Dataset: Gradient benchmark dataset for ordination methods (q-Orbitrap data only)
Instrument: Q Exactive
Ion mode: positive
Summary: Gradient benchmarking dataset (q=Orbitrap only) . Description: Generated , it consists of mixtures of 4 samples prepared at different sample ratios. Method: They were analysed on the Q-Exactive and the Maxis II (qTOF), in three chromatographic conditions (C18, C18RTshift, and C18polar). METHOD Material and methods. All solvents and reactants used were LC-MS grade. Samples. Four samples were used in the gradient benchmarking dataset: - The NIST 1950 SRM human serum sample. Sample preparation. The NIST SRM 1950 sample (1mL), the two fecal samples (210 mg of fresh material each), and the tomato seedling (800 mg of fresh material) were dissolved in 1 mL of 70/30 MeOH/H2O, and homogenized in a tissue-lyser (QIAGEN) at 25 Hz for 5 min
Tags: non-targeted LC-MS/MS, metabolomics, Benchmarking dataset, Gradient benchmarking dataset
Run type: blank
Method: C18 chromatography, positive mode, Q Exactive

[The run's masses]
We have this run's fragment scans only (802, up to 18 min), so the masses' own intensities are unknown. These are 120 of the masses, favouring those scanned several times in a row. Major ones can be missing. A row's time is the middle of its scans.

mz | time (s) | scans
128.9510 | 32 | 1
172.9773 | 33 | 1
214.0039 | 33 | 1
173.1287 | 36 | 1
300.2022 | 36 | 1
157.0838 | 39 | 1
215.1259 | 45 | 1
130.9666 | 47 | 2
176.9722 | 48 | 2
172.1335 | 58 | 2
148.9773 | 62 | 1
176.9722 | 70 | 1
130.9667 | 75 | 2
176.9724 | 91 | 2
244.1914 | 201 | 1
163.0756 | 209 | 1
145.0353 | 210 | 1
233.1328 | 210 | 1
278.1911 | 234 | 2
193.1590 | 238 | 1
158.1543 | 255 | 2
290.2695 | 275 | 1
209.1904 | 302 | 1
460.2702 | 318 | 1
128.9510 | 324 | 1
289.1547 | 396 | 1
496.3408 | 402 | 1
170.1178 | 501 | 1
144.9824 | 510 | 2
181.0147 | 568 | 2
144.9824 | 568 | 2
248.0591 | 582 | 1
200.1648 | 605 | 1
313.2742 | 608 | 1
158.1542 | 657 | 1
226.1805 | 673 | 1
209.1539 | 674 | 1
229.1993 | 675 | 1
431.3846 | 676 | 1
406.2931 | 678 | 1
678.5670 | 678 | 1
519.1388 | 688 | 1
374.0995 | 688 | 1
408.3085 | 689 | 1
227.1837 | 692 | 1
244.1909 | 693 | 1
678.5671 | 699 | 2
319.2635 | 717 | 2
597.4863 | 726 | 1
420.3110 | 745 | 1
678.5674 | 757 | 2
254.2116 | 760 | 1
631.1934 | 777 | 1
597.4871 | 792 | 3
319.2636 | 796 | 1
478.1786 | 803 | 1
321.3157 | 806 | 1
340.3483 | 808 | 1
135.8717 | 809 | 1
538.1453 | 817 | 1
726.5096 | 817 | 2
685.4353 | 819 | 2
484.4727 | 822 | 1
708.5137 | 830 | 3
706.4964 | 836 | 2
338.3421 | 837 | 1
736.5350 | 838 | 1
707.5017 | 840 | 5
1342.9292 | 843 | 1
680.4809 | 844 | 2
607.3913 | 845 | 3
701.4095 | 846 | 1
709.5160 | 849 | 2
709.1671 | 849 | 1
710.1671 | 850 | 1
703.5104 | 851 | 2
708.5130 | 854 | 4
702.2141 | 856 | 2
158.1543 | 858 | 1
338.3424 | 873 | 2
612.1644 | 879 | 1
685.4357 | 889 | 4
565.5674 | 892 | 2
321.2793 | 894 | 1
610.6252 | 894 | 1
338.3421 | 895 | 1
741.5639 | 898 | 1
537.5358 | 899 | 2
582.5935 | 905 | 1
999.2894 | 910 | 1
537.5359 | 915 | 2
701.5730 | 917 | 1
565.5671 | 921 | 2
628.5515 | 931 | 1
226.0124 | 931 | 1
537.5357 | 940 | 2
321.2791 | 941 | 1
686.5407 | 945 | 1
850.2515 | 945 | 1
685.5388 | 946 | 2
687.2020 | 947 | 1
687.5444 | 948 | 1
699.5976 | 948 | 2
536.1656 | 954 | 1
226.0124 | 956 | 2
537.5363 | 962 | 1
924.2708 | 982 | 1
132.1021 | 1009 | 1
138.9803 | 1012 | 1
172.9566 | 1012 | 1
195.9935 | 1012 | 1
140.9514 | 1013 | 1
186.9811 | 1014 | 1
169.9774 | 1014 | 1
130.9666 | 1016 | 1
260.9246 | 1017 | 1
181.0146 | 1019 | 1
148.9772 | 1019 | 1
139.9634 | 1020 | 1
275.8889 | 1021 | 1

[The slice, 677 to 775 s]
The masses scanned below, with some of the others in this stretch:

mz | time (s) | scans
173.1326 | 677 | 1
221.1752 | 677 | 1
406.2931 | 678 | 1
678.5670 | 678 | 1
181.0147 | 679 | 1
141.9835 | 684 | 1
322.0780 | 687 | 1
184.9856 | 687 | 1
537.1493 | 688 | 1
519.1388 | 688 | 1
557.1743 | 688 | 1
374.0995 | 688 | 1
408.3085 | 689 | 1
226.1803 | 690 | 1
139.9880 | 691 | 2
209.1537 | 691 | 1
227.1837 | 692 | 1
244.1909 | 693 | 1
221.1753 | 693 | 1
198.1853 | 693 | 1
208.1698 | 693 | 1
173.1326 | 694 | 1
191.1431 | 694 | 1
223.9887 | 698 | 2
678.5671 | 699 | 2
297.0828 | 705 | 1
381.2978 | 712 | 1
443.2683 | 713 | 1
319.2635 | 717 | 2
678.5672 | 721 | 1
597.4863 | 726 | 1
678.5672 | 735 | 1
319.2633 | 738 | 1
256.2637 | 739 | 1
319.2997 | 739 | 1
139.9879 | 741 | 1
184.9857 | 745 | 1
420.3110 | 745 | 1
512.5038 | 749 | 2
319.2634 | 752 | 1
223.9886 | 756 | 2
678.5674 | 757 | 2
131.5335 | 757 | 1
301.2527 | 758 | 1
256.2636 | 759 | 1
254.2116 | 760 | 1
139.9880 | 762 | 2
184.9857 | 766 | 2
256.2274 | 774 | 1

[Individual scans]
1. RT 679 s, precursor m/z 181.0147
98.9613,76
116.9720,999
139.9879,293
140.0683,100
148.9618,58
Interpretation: Reads as inorganic or metal-containing ion.

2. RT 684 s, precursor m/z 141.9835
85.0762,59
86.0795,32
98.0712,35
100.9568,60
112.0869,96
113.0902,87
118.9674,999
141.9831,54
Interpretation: No formula scored well. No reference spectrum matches.

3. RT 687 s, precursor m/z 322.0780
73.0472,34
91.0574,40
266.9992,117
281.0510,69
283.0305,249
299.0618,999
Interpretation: Reads as siloxane background ion.

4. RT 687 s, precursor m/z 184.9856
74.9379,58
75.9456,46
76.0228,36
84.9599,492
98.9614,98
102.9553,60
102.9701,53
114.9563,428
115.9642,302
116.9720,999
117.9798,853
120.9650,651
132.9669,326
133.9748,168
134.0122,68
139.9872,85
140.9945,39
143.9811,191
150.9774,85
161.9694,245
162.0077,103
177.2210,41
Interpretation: Reads as inorganic or metal-containing ion.

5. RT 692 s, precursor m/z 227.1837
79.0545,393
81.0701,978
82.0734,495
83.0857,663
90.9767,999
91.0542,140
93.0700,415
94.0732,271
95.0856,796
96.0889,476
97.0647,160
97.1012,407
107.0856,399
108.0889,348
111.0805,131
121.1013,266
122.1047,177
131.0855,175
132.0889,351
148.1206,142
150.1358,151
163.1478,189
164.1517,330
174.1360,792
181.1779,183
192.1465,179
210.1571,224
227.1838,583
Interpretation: The ion is C13H24NO2+. What was isolated is the M+1 isotope of that ion.

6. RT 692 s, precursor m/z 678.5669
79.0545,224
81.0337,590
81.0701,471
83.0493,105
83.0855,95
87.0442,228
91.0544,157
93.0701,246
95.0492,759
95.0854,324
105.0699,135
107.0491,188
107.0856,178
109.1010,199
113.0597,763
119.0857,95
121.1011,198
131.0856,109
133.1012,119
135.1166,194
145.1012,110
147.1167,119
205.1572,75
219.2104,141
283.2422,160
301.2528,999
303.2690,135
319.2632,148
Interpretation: Tentative composition C41H76NO6+. The call may need more than this one scan.
Assigned peaks: 79.0545: C6H7+ | 81.0337: C5H5O+ | 81.0701: C6H9+ | 83.0493: C5H7O+ | 83.0855: C6H11+ | 87.0442: C4H7O2+ | 91.0544: C7H7+ | 93.0701: C7H9+ | 95.0492: C6H7O+ | 95.0854: C7H11+ | 105.0699: C8H9+ | 107.0491: C7H7O+ | 107.0856: C8H11+ | 109.1010: C8H13+ | 113.0597: C6H9O2+ | 119.0857: C9H11+ | 121.1011: C9H13+ | 131.0856: C10H11+ | 133.1012: C10H13+ | 135.1166: C10H15+ | 145.1012: C11H13+ | 147.1167: C11H15+ | 219.2104: C16H27+ | 283.2422: C21H31+ | 301.2528: C21H33O+ | 303.2690: C21H35O+ | 319.2632: C21H35O2+

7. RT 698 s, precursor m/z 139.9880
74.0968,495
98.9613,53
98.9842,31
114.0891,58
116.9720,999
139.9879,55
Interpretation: Reads as inorganic or metal-containing ion. A better scan would help confirm this.

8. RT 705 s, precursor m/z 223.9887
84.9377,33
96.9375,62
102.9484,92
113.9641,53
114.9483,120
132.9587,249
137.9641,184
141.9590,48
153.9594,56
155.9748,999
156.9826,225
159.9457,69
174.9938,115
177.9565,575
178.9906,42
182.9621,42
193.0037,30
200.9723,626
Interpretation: Reads as inorganic or metal-containing ion.

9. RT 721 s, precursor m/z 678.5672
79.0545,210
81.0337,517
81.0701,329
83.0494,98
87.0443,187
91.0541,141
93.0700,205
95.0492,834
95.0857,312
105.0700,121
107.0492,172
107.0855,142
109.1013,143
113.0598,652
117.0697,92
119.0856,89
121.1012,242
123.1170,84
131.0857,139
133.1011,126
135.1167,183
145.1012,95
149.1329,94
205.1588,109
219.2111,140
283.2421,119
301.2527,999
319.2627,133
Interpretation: Tentative composition C41H76NO6+. The call may need more than this one scan.
Assigned peaks: 79.0545: C6H7+ | 81.0337: C5H5O+ | 81.0701: C6H9+ | 83.0494: C5H7O+ | 87.0443: C4H7O2+ | 91.0541: C7H7+ | 93.0700: C7H9+ | 95.0492: C6H7O+ | 95.0857: C7H11+ | 105.0700: C8H9+ | 107.0492: C7H7O+ | 107.0855: C8H11+ | 109.1013: C8H13+ | 113.0598: C6H9O2+ | 117.0697: C9H9+ | 119.0856: C9H11+ | 121.1012: C9H13+ | 123.1170: C9H15+ | 131.0857: C10H11+ | 133.1011: C10H13+ | 135.1167: C10H15+ | 145.1012: C11H13+ | 149.1329: C11H17+ | 205.1588: C14H21O+ | 219.2111: C16H27+ | 283.2421: C21H31+ | 301.2527: C21H33O+ | 319.2627: C21H35O2+

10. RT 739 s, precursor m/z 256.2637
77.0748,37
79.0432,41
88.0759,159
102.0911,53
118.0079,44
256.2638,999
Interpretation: Tentatively 4-Dodecylmorpholine, CCCCCCCCCCCCN1CCOCC1 or a related isomer (C16H33NO, [M+H]+).
Structure candidates for C16H33NO [M+H]+, most likely first: 4-Dodecylmorpholine, CCCCCCCCCCCCN1CCOCC1: 0.49 | Palmitamide, CCCCCCCCCCCCCCCC(N)=O: 0.04 | not listed: 0.47
Assigned peaks: 88.0759: C4H10NO+ | 102.0911: C5H12NO+ | 256.2638: C16H34NO+ precursor

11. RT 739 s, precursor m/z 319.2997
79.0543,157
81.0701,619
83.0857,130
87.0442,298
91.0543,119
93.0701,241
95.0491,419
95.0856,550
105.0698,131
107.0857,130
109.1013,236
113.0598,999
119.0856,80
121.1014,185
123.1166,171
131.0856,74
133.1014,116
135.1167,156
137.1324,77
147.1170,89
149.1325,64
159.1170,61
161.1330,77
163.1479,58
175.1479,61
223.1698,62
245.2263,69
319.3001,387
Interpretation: Tentative composition C22H39O+.
Assigned peaks: 79.0543: C6H7+ | 81.0701: C6H9+ | 83.0857: C6H11+ | 91.0543: C7H7+ | 93.0701: C7H9+ | 95.0491: C6H7O+ | 95.0856: C7H11+ | 105.0698: C8H9+ | 107.0857: C8H11+ | 109.1013: C8H13+ | 119.0856: C9H11+ | 121.1014: C9H13+ | 123.1166: C9H15+ | 131.0856: C10H11+ | 133.1014: C10H13+ | 135.1167: C10H15+ | 137.1324: C10H17+ | 147.1170: C11H15+ | 149.1325: C11H17+ | 159.1170: C12H15+ | 161.1330: C12H17+ | 163.1479: C12H19+ | 175.1479: C13H19+ | 245.2263: C18H29+ (C4H10O lost) | 319.3001: C22H39O+ precursor

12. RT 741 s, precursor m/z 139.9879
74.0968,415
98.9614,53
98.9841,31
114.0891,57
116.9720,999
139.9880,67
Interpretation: Reads as inorganic or metal-containing ion. A better scan would help confirm this.

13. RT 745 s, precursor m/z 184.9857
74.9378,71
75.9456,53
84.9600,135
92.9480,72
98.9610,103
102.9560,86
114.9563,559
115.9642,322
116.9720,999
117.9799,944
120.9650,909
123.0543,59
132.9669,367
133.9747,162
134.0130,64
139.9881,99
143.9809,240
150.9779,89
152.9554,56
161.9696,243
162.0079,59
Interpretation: Reads as inorganic or metal-containing ion.

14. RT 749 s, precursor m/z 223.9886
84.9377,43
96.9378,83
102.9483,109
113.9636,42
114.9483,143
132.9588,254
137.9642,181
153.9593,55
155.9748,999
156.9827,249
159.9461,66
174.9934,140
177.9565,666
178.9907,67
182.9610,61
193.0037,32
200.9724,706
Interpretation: Reads as inorganic or metal-containing ion.

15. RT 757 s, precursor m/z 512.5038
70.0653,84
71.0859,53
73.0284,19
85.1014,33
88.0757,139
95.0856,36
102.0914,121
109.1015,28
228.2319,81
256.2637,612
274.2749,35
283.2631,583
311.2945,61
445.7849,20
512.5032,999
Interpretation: The ion is C32H66NO3+.
Assigned peaks: 70.0653: C4H8N+ | 71.0859: C5H11+ | 85.1014: C6H13+ | 88.0757: C4H10NO+ | 95.0856: C7H11+ | 102.0914: C5H12NO+ | 109.1015: C8H13+ | 228.2319: C14H30NO+ | 256.2637: C16H34NO+ | 274.2749: C16H36NO2+ | 283.2631: C18H35O2+ | 311.2945: C20H39O2+ | 512.5032: C32H66NO3+ precursor

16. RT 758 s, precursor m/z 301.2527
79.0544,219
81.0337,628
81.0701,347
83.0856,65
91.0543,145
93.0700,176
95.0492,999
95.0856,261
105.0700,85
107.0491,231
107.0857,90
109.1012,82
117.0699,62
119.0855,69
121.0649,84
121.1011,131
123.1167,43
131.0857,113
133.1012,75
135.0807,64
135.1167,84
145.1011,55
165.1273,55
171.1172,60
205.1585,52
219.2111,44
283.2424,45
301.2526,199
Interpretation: The ion is C21H33O+.
Structure candidates, most likely first: 2-[(1E,8Z,11Z)-heptadeca-1,8,11-trienyl]furan, CCCCCC=CCC=CCCCCCC=Cc1ccco1 as [M+H]+: 0.44 | 1,4-Epoxy-16-hydroxyheneicos-1,3,12,14-tetraene, CCCCCC(O)C=CC=CCCCCCCCc1ccco1 as [M+H-H2O]+: 0.09 | not listed: 0.47
Assigned peaks: 79.0544: C6H7+ | 81.0337: C5H5O+ | 81.0701: C6H9+ | 83.0856: C6H11+ | 91.0543: C7H7+ | 93.0700: C7H9+ | 95.0492: C6H7O+ | 95.0856: C7H11+ | 105.0700: C8H9+ | 107.0491: C7H7O+ | 107.0857: C8H11+ | 109.1012: C8H13+ | 117.0699: C9H9+ | 119.0855: C9H11+ | 121.0649: C8H9O+ | 121.1011: C9H13+ | 123.1167: C9H15+ | 131.0857: C10H11+ | 133.1012: C10H13+ | 135.0807: C9H11O+ | 135.1167: C10H15+ | 145.1011: C11H13+ | 165.1273: C11H17O+ | 171.1172: C13H15+ | 205.1585: C14H21O+ (C7H12 lost) | 219.2111: C16H27+ (C5H6O lost) | 283.2424: C21H31+ (H2O lost) | 301.2526: C21H33O+ precursor

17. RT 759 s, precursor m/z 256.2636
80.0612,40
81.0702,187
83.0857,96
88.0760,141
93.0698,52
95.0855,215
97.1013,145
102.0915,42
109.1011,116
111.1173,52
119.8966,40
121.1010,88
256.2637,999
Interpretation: The ion is C16H34NO+.
Assigned peaks: 81.0702: C6H9+ | 83.0857: C6H11+ | 88.0760: C4H10NO+ | 93.0698: C7H9+ | 95.0855: C7H11+ | 97.1013: C7H13+ | 102.0915: C5H12NO+ | 109.1011: C8H13+ | 111.1173: C8H15+ | 121.1010: C9H13+ | 256.2637: C16H34NO+ precursor

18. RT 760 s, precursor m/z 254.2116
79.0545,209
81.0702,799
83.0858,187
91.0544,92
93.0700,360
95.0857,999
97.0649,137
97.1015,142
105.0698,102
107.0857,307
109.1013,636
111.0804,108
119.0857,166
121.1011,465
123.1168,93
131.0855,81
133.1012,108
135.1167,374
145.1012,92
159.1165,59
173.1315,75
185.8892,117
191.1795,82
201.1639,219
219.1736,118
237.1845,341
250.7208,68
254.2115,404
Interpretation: The ion is C15H28NO2+.
Assigned peaks: 79.0545: C6H7+ | 81.0702: C6H9+ | 83.0858: C6H11+ | 91.0544: C7H7+ | 93.0700: C7H9+ | 95.0857: C7H11+ | 97.0649: C6H9O+ | 97.1015: C7H13+ | 105.0698: C8H9+ | 107.0857: C8H11+ | 109.1013: C8H13+ | 111.0804: C7H11O+ | 119.0857: C9H11+ | 121.1011: C9H13+ | 123.1168: C9H15+ | 131.0855: C10H11+ | 133.1012: C10H13+ | 135.1167: C10H15+ | 159.1165: C12H15+ | 191.1795: C14H23+ (CH5NO2 lost) | 201.1639: C15H21+ (2 H2O + NH3 lost) | 237.1845: C15H25O2+ (NH3 lost) | 254.2115: C15H28NO2+ precursor

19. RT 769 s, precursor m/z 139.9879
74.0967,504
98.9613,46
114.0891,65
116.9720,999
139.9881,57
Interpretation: Reads as inorganic or metal-containing ion. A better scan would help confirm this.

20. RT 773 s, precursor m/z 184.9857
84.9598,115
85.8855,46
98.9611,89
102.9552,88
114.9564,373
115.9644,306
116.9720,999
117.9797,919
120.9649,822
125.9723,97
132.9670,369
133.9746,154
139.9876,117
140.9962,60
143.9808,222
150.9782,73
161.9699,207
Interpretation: Reads as inorganic or metal-containing ion.

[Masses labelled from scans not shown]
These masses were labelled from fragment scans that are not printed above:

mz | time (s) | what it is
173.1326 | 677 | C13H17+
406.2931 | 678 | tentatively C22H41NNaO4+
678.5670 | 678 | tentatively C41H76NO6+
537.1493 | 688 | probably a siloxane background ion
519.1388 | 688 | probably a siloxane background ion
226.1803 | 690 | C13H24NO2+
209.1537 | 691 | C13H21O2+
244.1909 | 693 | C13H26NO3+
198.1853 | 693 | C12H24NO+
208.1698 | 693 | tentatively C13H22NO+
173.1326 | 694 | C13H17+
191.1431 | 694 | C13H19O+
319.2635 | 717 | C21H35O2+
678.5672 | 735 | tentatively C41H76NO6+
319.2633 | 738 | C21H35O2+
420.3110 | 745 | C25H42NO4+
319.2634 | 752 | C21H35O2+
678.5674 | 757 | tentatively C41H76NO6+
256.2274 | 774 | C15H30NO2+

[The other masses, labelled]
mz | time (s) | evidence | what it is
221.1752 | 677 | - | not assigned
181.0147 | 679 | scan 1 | probably an inorganic or metal-containing ion
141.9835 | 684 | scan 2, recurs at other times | not assigned (perhaps background, or a peak's tail)
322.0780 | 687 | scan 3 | probably a siloxane background ion
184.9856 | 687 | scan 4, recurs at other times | probably an inorganic or metal-containing ion (perhaps background, or a peak's tail)
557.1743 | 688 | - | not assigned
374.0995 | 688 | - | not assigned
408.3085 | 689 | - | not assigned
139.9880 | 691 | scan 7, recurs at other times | probably an inorganic or metal-containing ion (perhaps background, or a peak's tail)
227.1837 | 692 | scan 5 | perhaps an isotope peak of C13H24NO2+
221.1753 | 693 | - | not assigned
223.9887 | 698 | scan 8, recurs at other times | probably an inorganic or metal-containing ion (perhaps background, or a peak's tail)
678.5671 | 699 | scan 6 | tentatively C41H76NO6+
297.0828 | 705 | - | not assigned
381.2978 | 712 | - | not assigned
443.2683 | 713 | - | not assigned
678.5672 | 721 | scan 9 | tentatively C41H76NO6+
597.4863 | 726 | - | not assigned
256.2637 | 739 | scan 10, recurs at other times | tentatively 4-Dodecylmorpholine or an isomer, C16H33NO [M+H]+, usually a lab contaminant (perhaps background, or a peak's tail)
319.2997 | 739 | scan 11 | tentatively C22H39O+
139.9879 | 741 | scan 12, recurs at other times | probably an inorganic or metal-containing ion (perhaps background, or a peak's tail)
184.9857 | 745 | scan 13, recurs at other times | probably an inorganic or metal-containing ion (perhaps background, or a peak's tail)
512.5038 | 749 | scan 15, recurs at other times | C32H66NO3+ (perhaps background, or a peak's tail)
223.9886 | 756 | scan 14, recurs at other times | probably an inorganic or metal-containing ion (perhaps background, or a peak's tail)
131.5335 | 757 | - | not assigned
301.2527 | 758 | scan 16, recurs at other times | C21H33O+ (perhaps background, or a peak's tail)
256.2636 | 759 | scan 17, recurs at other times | C16H34NO+ (perhaps background, or a peak's tail)
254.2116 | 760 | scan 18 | C15H28NO2+
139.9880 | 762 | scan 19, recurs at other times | probably an inorganic or metal-containing ion (perhaps background, or a peak's tail)
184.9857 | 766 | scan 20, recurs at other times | probably an inorganic or metal-containing ion (perhaps background, or a peak's tail)